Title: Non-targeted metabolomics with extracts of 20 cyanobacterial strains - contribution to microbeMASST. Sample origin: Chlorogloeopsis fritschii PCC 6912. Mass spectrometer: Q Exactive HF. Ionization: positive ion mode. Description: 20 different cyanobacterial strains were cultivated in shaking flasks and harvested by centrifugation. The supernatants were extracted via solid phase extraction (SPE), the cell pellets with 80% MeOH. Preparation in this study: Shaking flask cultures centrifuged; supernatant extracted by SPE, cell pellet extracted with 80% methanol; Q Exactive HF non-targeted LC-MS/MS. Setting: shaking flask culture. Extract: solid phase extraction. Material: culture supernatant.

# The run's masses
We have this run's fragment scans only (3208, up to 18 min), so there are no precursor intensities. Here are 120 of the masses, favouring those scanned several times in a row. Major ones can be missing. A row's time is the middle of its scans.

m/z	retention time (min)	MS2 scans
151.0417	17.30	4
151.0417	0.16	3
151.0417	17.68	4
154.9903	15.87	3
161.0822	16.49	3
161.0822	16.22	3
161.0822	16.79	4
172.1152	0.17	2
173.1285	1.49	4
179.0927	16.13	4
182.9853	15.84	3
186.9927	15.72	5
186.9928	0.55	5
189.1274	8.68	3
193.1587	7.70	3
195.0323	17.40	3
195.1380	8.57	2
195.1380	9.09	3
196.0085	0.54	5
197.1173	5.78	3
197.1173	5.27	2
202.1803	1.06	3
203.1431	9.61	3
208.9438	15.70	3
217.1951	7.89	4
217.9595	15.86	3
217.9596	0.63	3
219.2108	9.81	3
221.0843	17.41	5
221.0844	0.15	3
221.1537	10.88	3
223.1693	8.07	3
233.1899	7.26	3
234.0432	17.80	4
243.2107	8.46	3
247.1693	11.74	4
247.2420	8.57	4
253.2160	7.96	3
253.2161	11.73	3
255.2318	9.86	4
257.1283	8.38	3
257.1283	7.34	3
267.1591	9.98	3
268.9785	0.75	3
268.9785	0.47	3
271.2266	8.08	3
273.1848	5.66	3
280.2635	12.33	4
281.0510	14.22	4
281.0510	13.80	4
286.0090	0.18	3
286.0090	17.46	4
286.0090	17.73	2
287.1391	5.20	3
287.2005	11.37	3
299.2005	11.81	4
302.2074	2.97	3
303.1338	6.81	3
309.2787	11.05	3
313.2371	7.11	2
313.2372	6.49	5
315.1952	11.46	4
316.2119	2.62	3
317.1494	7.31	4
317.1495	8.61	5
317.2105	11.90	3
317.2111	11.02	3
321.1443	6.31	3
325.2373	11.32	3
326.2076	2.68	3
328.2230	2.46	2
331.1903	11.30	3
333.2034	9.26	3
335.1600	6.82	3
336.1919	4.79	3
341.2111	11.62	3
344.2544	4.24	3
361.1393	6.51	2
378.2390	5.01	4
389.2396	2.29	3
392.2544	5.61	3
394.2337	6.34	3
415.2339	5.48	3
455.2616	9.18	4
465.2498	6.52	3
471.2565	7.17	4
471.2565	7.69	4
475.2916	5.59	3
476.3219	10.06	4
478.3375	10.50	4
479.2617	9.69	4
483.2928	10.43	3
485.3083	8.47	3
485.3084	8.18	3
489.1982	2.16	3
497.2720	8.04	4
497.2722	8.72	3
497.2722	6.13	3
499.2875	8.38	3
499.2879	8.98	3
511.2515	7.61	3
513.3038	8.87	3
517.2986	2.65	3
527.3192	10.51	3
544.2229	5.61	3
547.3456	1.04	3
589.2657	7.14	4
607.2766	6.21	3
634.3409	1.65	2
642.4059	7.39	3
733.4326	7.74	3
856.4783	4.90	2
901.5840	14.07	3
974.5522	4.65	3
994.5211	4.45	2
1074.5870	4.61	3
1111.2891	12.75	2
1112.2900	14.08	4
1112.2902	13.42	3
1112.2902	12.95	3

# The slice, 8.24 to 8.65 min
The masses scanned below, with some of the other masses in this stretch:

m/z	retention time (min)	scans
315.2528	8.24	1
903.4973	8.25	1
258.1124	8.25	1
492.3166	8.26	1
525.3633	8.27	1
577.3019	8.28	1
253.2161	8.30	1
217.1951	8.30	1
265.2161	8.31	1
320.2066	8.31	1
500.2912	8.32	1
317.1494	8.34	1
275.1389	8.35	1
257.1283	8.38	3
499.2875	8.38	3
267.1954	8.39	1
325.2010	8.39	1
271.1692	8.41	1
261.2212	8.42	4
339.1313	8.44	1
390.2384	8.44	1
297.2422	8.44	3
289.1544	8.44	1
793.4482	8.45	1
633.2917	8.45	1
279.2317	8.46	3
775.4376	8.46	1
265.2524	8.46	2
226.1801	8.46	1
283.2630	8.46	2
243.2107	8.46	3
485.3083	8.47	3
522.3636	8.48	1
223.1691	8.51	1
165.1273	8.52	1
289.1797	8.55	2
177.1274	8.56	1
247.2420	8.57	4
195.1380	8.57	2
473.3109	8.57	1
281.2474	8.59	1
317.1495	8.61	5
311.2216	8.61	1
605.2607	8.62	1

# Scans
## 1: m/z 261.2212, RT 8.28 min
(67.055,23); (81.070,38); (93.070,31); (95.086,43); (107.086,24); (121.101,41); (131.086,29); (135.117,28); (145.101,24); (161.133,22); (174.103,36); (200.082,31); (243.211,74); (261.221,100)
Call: The ion is C18H29O+.
Annotated peaks: 261.221 C18H29O+ (precursor); 243.211 C18H27+; 161.133 C12H17+; 145.101 C11H13+; 135.117 C10H15+; 131.086 C10H11+; 121.101 C9H13+; 107.086 C8H11+; 95.086 C7H11+; 93.070 C7H9+; 81.070 C6H9+; 67.055 C5H7+

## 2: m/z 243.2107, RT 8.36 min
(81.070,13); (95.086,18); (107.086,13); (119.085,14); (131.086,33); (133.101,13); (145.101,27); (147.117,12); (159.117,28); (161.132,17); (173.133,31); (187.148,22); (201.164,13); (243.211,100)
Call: The ion is C18H27+.
Possible structures for C18H28O [M+H-H2O]+ (probability): CCC=CCC=CCC=CC=CC(O)CC=CCC (in silico): 4%; CCC=CCC=CC=CC(O)CC=CCC=CCC (in silico): 3%; CCC=CCC=CCC=CCC=CC=CC(O)CC (in silico): 3%; none of these: 90%
Annotated peaks: 243.211 C18H27+ (precursor); 201.164 C15H21+; 187.148 C14H19+; 173.133 C13H17+; 161.132 C12H17+; 159.117 C12H15+; 147.117 C11H15+; 145.101 C11H13+; 133.101 C10H13+; 131.086 C10H11+; 119.085 C9H11+; 107.086 C8H11+; 95.086 C7H11+; 81.070 C6H9+

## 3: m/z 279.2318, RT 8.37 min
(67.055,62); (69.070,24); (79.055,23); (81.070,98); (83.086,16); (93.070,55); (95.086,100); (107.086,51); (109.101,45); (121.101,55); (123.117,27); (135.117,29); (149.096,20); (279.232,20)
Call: The ion is C18H31O2+.
Annotated peaks: 279.232 C18H31O2+ (precursor); 149.096 C10H13O+; 135.117 C10H15+; 123.117 C9H15+; 121.101 C9H13+; 109.101 C8H13+; 107.086 C8H11+; 95.086 C7H11+; 93.070 C7H9+; 83.086 C6H11+; 81.070 C6H9+; 79.055 C6H7+; 69.070 C5H9+; 67.055 C5H7+

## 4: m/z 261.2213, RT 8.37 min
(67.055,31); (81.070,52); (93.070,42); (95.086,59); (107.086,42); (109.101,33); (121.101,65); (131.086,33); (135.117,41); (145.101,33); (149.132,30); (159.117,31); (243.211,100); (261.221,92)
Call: The ion is C18H29O+.
Annotated peaks: 261.221 C18H29O+ (precursor); 243.211 C18H27+; 159.117 C12H15+; 149.132 C11H17+; 145.101 C11H13+; 135.117 C10H15+; 131.086 C10H11+; 121.101 C9H13+; 109.101 C8H13+; 107.086 C8H11+; 95.086 C7H11+; 93.070 C7H9+; 81.070 C6H9+; 67.055 C5H7+

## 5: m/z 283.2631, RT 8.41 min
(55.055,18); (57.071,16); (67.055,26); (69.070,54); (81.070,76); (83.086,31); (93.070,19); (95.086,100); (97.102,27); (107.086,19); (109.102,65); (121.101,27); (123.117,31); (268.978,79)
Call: Ion C18H35O2+, likely [M+H]+ of C18H34O2; structure open.
Annotated peaks: 123.117 C9H15+; 121.101 C9H13+; 109.102 C8H13+; 107.086 C8H11+; 97.102 C7H13+; 95.086 C7H11+; 93.070 C7H9+; 83.086 C6H11+; 81.070 C6H9+; 69.070 C5H9+; 67.055 C5H7+; 57.071 C4H9+; 55.055 C4H7+

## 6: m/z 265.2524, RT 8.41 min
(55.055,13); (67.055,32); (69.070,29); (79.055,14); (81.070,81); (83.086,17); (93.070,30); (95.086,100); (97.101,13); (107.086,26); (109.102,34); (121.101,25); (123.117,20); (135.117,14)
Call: The ion is C18H33O+.
Annotated peaks: 135.117 C10H15+; 123.117 C9H15+; 121.101 C9H13+; 109.102 C8H13+; 107.086 C8H11+; 97.101 C7H13+; 95.086 C7H11+; 93.070 C7H9+; 83.086 C6H11+; 81.070 C6H9+; 79.055 C6H7+; 69.070 C5H9+; 67.055 C5H7+; 55.055 C4H7+

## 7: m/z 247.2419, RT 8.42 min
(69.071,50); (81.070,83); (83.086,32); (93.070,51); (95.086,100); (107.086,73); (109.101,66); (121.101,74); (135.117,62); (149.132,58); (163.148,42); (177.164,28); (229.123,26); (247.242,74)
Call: The ion is C18H31+.
Annotated peaks: 247.242 C18H31+ (precursor); 177.164 C13H21+; 163.148 C12H19+; 149.132 C11H17+; 135.117 C10H15+; 121.101 C9H13+; 109.101 C8H13+; 107.086 C8H11+; 95.086 C7H11+; 93.070 C7H9+; 83.086 C6H11+; 81.070 C6H9+; 69.071 C5H9+

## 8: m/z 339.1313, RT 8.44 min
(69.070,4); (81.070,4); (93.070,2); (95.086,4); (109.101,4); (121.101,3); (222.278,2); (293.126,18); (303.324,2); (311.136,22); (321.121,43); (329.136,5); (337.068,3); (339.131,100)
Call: The ion is C17H20N2NaO4+. Another ion of the same compound would help confirm this.

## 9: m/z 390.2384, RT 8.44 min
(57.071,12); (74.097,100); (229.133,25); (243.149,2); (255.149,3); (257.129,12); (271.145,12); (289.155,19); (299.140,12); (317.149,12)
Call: Low-mass fragments fit 74.097 C4H12N+. Formula candidates: C21H32N3O4+ 0.38.

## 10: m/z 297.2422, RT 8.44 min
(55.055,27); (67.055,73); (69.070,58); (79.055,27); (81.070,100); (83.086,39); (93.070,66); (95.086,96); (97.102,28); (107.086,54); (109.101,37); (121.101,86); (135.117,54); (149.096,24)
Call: Tentatively the lipid FA 18:1;O2 (C18H34O4, [M+H-H2O]+).
Annotated peaks: 149.096 C10H13O+; 135.117 C10H15+; 121.101 C9H13+; 109.101 C8H13+; 107.086 C8H11+; 97.102 C7H13+; 95.086 C7H11+; 93.070 C7H9+; 83.086 C6H11+; 81.070 C6H9+; 79.055 C6H7+; 69.070 C5H9+; 67.055 C5H7+; 55.055 C4H7+

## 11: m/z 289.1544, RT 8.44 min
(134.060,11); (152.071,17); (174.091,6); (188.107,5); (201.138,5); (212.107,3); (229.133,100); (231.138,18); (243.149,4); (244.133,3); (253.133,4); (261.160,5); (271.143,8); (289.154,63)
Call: Ion C16H21N2O3+, likely [M+H]+ of C16H20N2O3; structure open.
Annotated peaks: 289.154 C16H21N2O3+ (precursor); 261.160 C15H21N2O2+; 243.149 C15H19N2O+; 229.133 C14H17N2O+; 201.138 C13H17N2+; 188.107 C12H14NO+; 174.091 C11H12NO+; 152.071 C8H10NO2+; 134.060 C8H8NO+

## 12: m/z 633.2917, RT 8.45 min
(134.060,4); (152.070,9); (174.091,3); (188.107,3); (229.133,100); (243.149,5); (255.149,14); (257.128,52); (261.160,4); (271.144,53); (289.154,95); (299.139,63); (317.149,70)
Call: The ion is C34H41N4O8+. Another ion of the same compound would help confirm this.

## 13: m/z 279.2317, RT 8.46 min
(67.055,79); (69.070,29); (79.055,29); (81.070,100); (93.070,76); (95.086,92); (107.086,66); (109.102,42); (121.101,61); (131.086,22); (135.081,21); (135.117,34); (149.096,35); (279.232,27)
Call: The ion is C18H31O2+.
Annotated peaks: 279.232 C18H31O2+ (precursor); 149.096 C10H13O+; 135.117 C10H15+; 135.081 C9H11O+; 131.086 C10H11+; 121.101 C9H13+; 109.102 C8H13+; 107.086 C8H11+; 95.086 C7H11+; 93.070 C7H9+; 81.070 C6H9+; 79.055 C6H7+; 69.070 C5H9+; 67.055 C5H7+

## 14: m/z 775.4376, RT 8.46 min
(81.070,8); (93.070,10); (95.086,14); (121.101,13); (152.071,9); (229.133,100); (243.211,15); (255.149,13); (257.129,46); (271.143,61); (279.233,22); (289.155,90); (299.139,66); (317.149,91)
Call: Low-mass fragments fit 152.071 C8H10NO2+, 121.101 C9H13+, 95.086 C7H11+, 93.070 C7H9+, 81.070 C6H9+.

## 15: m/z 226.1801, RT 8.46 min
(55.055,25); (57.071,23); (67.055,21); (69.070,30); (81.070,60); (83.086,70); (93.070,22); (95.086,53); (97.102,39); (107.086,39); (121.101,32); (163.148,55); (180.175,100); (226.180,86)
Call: The ion is C13H24NO2+.
Possible structures (probability): 13-amino-13-oxotridecanoic acid, NC(=O)CCCCCCCCCCCC(=O)O as [M+H-H2O]+ (in silico): 9%; azacyclotetradecane-2,14-dione, O=C1CCCCCCCCCCCC(=O)N1 as [M+H]+: 3%; 12-(methylamino)-12-oxododecanoic acid, CNC(=O)CCCCCCCCCCC(=O)O as [M+H-H2O]+: 3%; none of these: 85%
Annotated peaks: 226.180 C13H24NO2+ (precursor); 180.175 C12H22N+; 163.148 C12H19+; 121.101 C9H13+; 107.086 C8H11+; 97.102 C7H13+; 95.086 C7H11+; 93.070 C7H9+; 83.086 C6H11+; 81.070 C6H9+; 69.070 C5H9+; 67.055 C5H7+; 57.071 C4H9+; 55.055 C4H7+

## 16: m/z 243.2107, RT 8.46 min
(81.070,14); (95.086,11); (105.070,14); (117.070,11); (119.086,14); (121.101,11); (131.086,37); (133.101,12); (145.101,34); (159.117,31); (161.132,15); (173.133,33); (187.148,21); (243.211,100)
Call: The ion is C18H27+.
Annotated peaks: 243.211 C18H27+ (precursor); 187.148 C14H19+; 173.133 C13H17+; 161.132 C12H17+; 159.117 C12H15+; 145.101 C11H13+; 133.101 C10H13+; 131.086 C10H11+; 121.101 C9H13+; 119.086 C9H11+; 117.070 C9H9+; 105.070 C8H9+; 95.086 C7H11+; 81.070 C6H9+

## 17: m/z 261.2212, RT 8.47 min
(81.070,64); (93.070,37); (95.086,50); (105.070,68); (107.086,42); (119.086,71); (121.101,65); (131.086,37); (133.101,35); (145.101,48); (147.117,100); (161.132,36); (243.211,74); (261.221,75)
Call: The ion is C18H29O+.
Annotated peaks: 261.221 C18H29O+ (precursor); 243.211 C18H27+; 161.132 C12H17+; 147.117 C11H15+; 145.101 C11H13+; 133.101 C10H13+; 131.086 C10H11+; 121.101 C9H13+; 119.086 C9H11+; 107.086 C8H11+; 105.070 C8H9+; 95.086 C7H11+; 93.070 C7H9+; 81.070 C6H9+

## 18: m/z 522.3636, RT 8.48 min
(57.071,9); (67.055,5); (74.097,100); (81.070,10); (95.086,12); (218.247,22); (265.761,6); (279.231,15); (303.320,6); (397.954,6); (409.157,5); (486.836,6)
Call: Low-mass fragments fit 95.086 C7H11+, 81.070 C6H9+, 74.097 C4H12N+, 67.055 C5H7+. Formula candidates: C26H52NO9+ 0.48.

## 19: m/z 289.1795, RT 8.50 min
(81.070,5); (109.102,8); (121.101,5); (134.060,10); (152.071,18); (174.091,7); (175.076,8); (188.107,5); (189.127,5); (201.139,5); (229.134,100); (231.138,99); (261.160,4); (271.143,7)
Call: The ion is C18H25O3+. A better scan would help confirm this.

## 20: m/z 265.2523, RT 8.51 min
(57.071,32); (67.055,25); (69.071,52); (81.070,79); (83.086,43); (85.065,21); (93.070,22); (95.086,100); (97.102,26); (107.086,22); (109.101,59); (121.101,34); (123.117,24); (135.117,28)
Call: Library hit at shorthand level: FA 18:1 | C18H34O2 | [M+H-H2O]+.
Annotated peaks: 135.117 C10H15+; 123.117 C9H15+; 121.101 C9H13+; 109.101 C8H13+; 107.086 C8H11+; 97.102 C7H13+; 95.086 C7H11+; 93.070 C7H9+; 85.065 C5H9O+; 83.086 C6H11+; 81.070 C6H9+; 69.071 C5H9+; 67.055 C5H7+; 57.071 C4H9+

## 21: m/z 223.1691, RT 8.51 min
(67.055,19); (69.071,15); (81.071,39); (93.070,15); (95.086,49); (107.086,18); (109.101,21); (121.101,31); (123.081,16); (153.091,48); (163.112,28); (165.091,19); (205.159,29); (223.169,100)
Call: The ion is C14H23O2+.
Annotated peaks: 223.169 C14H23O2+ (precursor); 205.159 C14H21O+; 165.091 C10H13O2+; 163.112 C11H15O+; 153.091 C9H13O2+; 123.081 C8H11O+; 121.101 C9H13+; 109.101 C8H13+; 107.086 C8H11+; 95.086 C7H11+; 93.070 C7H9+; 81.071 C6H9+; 69.071 C5H9+; 67.055 C5H7+

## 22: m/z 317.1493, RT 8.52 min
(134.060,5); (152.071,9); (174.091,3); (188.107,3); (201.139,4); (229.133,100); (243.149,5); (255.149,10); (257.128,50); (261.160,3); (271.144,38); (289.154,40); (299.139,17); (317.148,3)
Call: Ion C17H21N2O4+, likely [M+H]+ of C17H20N2O4; structure open. Likely class: Tetrapyrroles and derivatives.
Possible structures for C17H20N2O4 [M+H]+ (probability): CCC1=C(C)C(=O)NC1=Cc1[nH]c(C=O)c(CCC(=O)O)c1C (in silico): 11%; CCC1=C(C)C(=Cc2[nH]c(C=O)c(CCC(=O)O)c2C)NC1=O (in silico): 5%; none of these: 84%
Annotated peaks: 317.148 C17H21N2O4+ (precursor); 257.128 C15H17N2O2+; 243.149 C15H19N2O+; 229.133 C14H17N2O+; 152.071 C8H10NO2+; 134.060 C8H8NO+

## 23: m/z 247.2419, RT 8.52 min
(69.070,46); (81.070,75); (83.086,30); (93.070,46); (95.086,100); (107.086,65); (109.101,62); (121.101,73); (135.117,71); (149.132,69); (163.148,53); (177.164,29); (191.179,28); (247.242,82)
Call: The ion is C18H31+.
Annotated peaks: 247.242 C18H31+ (precursor); 191.179 C14H23+; 177.164 C13H21+; 163.148 C12H19+; 149.132 C11H17+; 135.117 C10H15+; 121.101 C9H13+; 109.101 C8H13+; 107.086 C8H11+; 95.086 C7H11+; 93.070 C7H9+; 83.086 C6H11+; 81.070 C6H9+; 69.070 C5H9+

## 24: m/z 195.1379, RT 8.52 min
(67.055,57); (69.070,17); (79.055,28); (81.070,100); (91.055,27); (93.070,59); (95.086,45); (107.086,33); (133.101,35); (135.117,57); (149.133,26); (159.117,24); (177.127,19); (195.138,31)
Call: The ion is C12H19O2+.
Annotated peaks: 195.138 C12H19O2+ (precursor); 177.127 C12H17O+; 159.117 C12H15+; 149.133 C11H17+; 135.117 C10H15+; 133.101 C10H13+; 107.086 C8H11+; 95.086 C7H11+; 93.070 C7H9+; 91.055 C7H7+; 81.070 C6H9+; 79.055 C6H7+; 69.070 C5H9+; 67.055 C5H7+

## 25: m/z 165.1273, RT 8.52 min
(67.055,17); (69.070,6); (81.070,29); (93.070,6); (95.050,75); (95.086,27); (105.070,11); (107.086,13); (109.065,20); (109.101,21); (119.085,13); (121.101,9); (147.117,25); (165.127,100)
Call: The ion is C11H17O+.
Annotated peaks: 165.127 C11H17O+ (precursor); 147.117 C11H15+; 121.101 C9H13+; 119.085 C9H11+; 109.101 C8H13+; 109.065 C7H9O+; 107.086 C8H11+; 105.070 C8H9+; 95.086 C7H11+; 95.050 C6H7O+; 93.070 C7H9+; 81.070 C6H9+; 69.070 C5H9+; 67.055 C5H7+

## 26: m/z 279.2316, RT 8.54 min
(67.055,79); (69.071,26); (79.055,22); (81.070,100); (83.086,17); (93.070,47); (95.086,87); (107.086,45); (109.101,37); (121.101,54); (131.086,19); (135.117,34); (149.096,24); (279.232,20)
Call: The ion is C18H31O2+.
Annotated peaks: 279.232 C18H31O2+ (precursor); 149.096 C10H13O+; 135.117 C10H15+; 131.086 C10H11+; 121.101 C9H13+; 109.101 C8H13+; 107.086 C8H11+; 95.086 C7H11+; 93.070 C7H9+; 83.086 C6H11+; 81.070 C6H9+; 79.055 C6H7+; 69.071 C5H9+; 67.055 C5H7+

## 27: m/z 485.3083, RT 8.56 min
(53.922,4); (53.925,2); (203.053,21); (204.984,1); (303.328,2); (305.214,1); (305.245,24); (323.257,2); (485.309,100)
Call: Ion C24H46NaO8+, likely [M+Na]+ of C24H46O8; structure open.

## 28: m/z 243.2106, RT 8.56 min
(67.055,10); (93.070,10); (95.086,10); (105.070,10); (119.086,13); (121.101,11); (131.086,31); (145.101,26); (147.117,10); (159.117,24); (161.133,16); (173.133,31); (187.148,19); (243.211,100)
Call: The ion is C18H27+.
Possible structures for C18H28O [M+H-H2O]+ (probability): CCC=CCC=CCC=CC=CC(O)CC=CCC (in silico): 4%; CCC=CCC=CC=CC(O)CC=CCC=CCC (in silico): 3%; CCC=CCC=CCC=CCC=CC=CC(O)CC (in silico): 3%; none of these: 90%
Annotated peaks: 243.211 C18H27+ (precursor); 187.148 C14H19+; 173.133 C13H17+; 161.133 C12H17+; 159.117 C12H15+; 147.117 C11H15+; 145.101 C11H13+; 131.086 C10H11+; 121.101 C9H13+; 119.086 C9H11+; 105.070 C8H9+; 95.086 C7H11+; 93.070 C7H9+; 67.055 C5H7+

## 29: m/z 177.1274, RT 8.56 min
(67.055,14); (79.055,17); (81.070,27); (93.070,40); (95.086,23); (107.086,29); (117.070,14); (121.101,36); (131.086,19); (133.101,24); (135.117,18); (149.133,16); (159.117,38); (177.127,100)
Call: The ion is C12H17O+. Possibly formed in the source.
Annotated peaks: 177.127 C12H17O+ (precursor); 159.117 C12H15+; 149.133 C11H17+; 135.117 C10H15+; 133.101 C10H13+; 131.086 C10H11+; 121.101 C9H13+; 117.070 C9H9+; 107.086 C8H11+; 95.086 C7H11+; 93.070 C7H9+; 81.070 C6H9+; 79.055 C6H7+; 67.055 C5H7+

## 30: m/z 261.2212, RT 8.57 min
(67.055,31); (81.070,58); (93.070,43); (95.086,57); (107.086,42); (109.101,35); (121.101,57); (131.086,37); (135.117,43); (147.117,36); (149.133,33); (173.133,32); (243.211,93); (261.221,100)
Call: The ion is C18H29O+.
Annotated peaks: 261.221 C18H29O+ (precursor); 243.211 C18H27+; 173.133 C13H17+; 149.133 C11H17+; 147.117 C11H15+; 135.117 C10H15+; 131.086 C10H11+; 121.101 C9H13+; 109.101 C8H13+; 107.086 C8H11+; 95.086 C7H11+; 93.070 C7H9+; 81.070 C6H9+; 67.055 C5H7+

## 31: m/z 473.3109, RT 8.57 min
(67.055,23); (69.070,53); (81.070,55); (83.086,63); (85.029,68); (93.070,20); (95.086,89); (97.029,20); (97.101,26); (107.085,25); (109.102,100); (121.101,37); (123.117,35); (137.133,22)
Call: Ion formula probably C25H45O8+.
Annotated peaks: 137.133 C10H17+; 123.117 C9H15+; 121.101 C9H13+; 109.102 C8H13+; 107.085 C8H11+; 97.101 C7H13+; 97.029 C5H5O2+; 95.086 C7H11+; 93.070 C7H9+; 85.029 C4H5O2+; 83.086 C6H11+; 81.070 C6H9+; 69.070 C5H9+; 67.055 C5H7+

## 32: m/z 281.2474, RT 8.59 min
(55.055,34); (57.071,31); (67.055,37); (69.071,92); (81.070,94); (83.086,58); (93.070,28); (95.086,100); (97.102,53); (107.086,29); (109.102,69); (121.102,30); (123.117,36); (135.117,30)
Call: The ion is C18H33O2+.
Annotated peaks: 135.117 C10H15+; 123.117 C9H15+; 121.102 C9H13+; 109.102 C8H13+; 107.086 C8H11+; 97.102 C7H13+; 95.086 C7H11+; 93.070 C7H9+; 83.086 C6H11+; 81.070 C6H9+; 69.071 C5H9+; 67.055 C5H7+; 57.071 C4H9+; 55.055 C4H7+

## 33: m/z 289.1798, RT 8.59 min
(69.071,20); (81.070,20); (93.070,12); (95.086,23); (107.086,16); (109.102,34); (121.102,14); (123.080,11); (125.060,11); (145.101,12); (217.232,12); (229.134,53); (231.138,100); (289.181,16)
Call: The ion is C18H25O3+.
Annotated peaks: 289.181 C18H25O3+ (precursor); 231.138 C15H19O2+; 145.101 C11H13+; 125.060 C7H9O2+; 123.080 C8H11O+; 121.102 C9H13+; 109.102 C8H13+; 107.086 C8H11+; 95.086 C7H11+; 93.070 C7H9+; 81.070 C6H9+; 69.071 C5H9+

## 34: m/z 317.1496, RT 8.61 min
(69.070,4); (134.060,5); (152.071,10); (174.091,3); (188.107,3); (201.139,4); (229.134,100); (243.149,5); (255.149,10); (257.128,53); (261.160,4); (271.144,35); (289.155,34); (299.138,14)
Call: Ion C17H21N2O4+, likely [M+H]+ of C17H20N2O4; structure open. Likely class: Tetrapyrroles and derivatives.
Possible structures for C17H20N2O4 [M+H]+ (probability): CCC1=C(C)C(=O)NC1=Cc1[nH]c(C=O)c(CCC(=O)O)c1C (in silico): 11%; CCC1=C(C)C(=Cc2[nH]c(C=O)c(CCC(=O)O)c2C)NC1=O (in silico): 5%; none of these: 84%
Annotated peaks: 289.155 C16H21N2O3+; 271.144 C16H19N2O2+; 257.128 C15H17N2O2+; 255.149 C16H19N2O+; 243.149 C15H19N2O+; 229.134 C14H17N2O+; 201.139 C13H17N2+; 152.071 C8H10NO2+; 134.060 C8H8NO+

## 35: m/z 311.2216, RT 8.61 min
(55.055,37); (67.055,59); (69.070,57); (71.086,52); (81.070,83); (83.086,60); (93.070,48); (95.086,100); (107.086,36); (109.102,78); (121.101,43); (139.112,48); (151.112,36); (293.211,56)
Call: The ion is C18H31O4+.
Annotated peaks: 151.112 C10H15O+; 139.112 C9H15O+; 121.101 C9H13+; 109.102 C8H13+; 107.086 C8H11+; 95.086 C7H11+; 93.070 C7H9+; 83.086 C6H11+; 81.070 C6H9+; 71.086 C5H11+; 69.070 C5H9+; 67.055 C5H7+; 55.055 C4H7+

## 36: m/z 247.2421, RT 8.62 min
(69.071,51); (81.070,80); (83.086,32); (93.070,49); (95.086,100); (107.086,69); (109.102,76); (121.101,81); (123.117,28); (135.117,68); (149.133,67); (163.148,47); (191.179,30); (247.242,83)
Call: The ion is C18H31+.
Annotated peaks: 247.242 C18H31+ (precursor); 191.179 C14H23+; 163.148 C12H19+; 149.133 C11H17+; 135.117 C10H15+; 123.117 C9H15+; 121.101 C9H13+; 109.102 C8H13+; 107.086 C8H11+; 95.086 C7H11+; 93.070 C7H9+; 83.086 C6H11+; 81.070 C6H9+; 69.071 C5H9+

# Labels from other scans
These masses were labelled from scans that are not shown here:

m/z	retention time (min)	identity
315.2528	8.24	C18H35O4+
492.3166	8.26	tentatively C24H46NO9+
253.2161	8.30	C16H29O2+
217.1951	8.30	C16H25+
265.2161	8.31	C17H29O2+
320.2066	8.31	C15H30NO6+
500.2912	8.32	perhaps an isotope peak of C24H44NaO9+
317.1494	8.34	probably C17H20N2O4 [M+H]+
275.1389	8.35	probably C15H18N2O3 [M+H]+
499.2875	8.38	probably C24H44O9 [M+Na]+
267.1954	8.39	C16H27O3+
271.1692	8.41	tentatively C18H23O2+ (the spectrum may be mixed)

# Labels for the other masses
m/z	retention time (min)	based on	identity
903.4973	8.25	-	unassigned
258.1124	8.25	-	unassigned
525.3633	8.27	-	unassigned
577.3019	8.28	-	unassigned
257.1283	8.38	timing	probably [M+H-H2O]+ of the molecule that gives 275.1389 (C15H18N2O3)
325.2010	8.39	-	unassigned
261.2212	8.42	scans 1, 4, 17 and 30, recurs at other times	C18H29O+ (perhaps background, or a peak's tail)
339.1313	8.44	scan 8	probably C17H20N2NaO4+
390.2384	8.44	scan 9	unassigned
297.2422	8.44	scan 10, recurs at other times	tentatively FA 18:1;O2, C18H34O4 [M+H-H2O]+ (perhaps background, or a peak's tail)
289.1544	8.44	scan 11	probably C16H20N2O3 [M+H]+
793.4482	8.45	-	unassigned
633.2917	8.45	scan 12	probably C34H41N4O8+
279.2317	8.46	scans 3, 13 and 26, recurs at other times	C18H31O2+ (perhaps background, or a peak's tail)
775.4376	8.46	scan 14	unassigned
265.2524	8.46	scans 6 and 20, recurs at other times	putatively FA 18:1, C18H34O2 [M+H-H2O]+ (perhaps background, or a peak's tail)
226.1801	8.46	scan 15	C13H24NO2+
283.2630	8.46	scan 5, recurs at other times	probably C18H34O2 [M+H]+ (perhaps background, or a peak's tail)
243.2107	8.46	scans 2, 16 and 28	C18H27+
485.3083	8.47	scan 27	probably C24H46O8 [M+Na]+
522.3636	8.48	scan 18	unassigned
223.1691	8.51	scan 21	C14H23O2+
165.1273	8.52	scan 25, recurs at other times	C11H17O+ (perhaps background, or a peak's tail)
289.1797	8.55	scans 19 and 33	probably C18H25O3+
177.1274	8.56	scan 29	C12H17O+
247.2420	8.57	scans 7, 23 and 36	C18H31+
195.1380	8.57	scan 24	C12H19O2+
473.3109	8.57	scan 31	tentatively C25H45O8+
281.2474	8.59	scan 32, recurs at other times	C18H33O2+ (perhaps background, or a peak's tail)
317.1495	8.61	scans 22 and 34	probably C17H20N2O4 [M+H]+
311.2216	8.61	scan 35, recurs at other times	C18H31O4+ (perhaps background, or a peak's tail)
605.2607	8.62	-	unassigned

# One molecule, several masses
- At 8.35 min, 2 masses probably come from one molecule, C15H18N2O3: 275.1389 [M+H]+ and 257.1283 [M+H-H2O]+.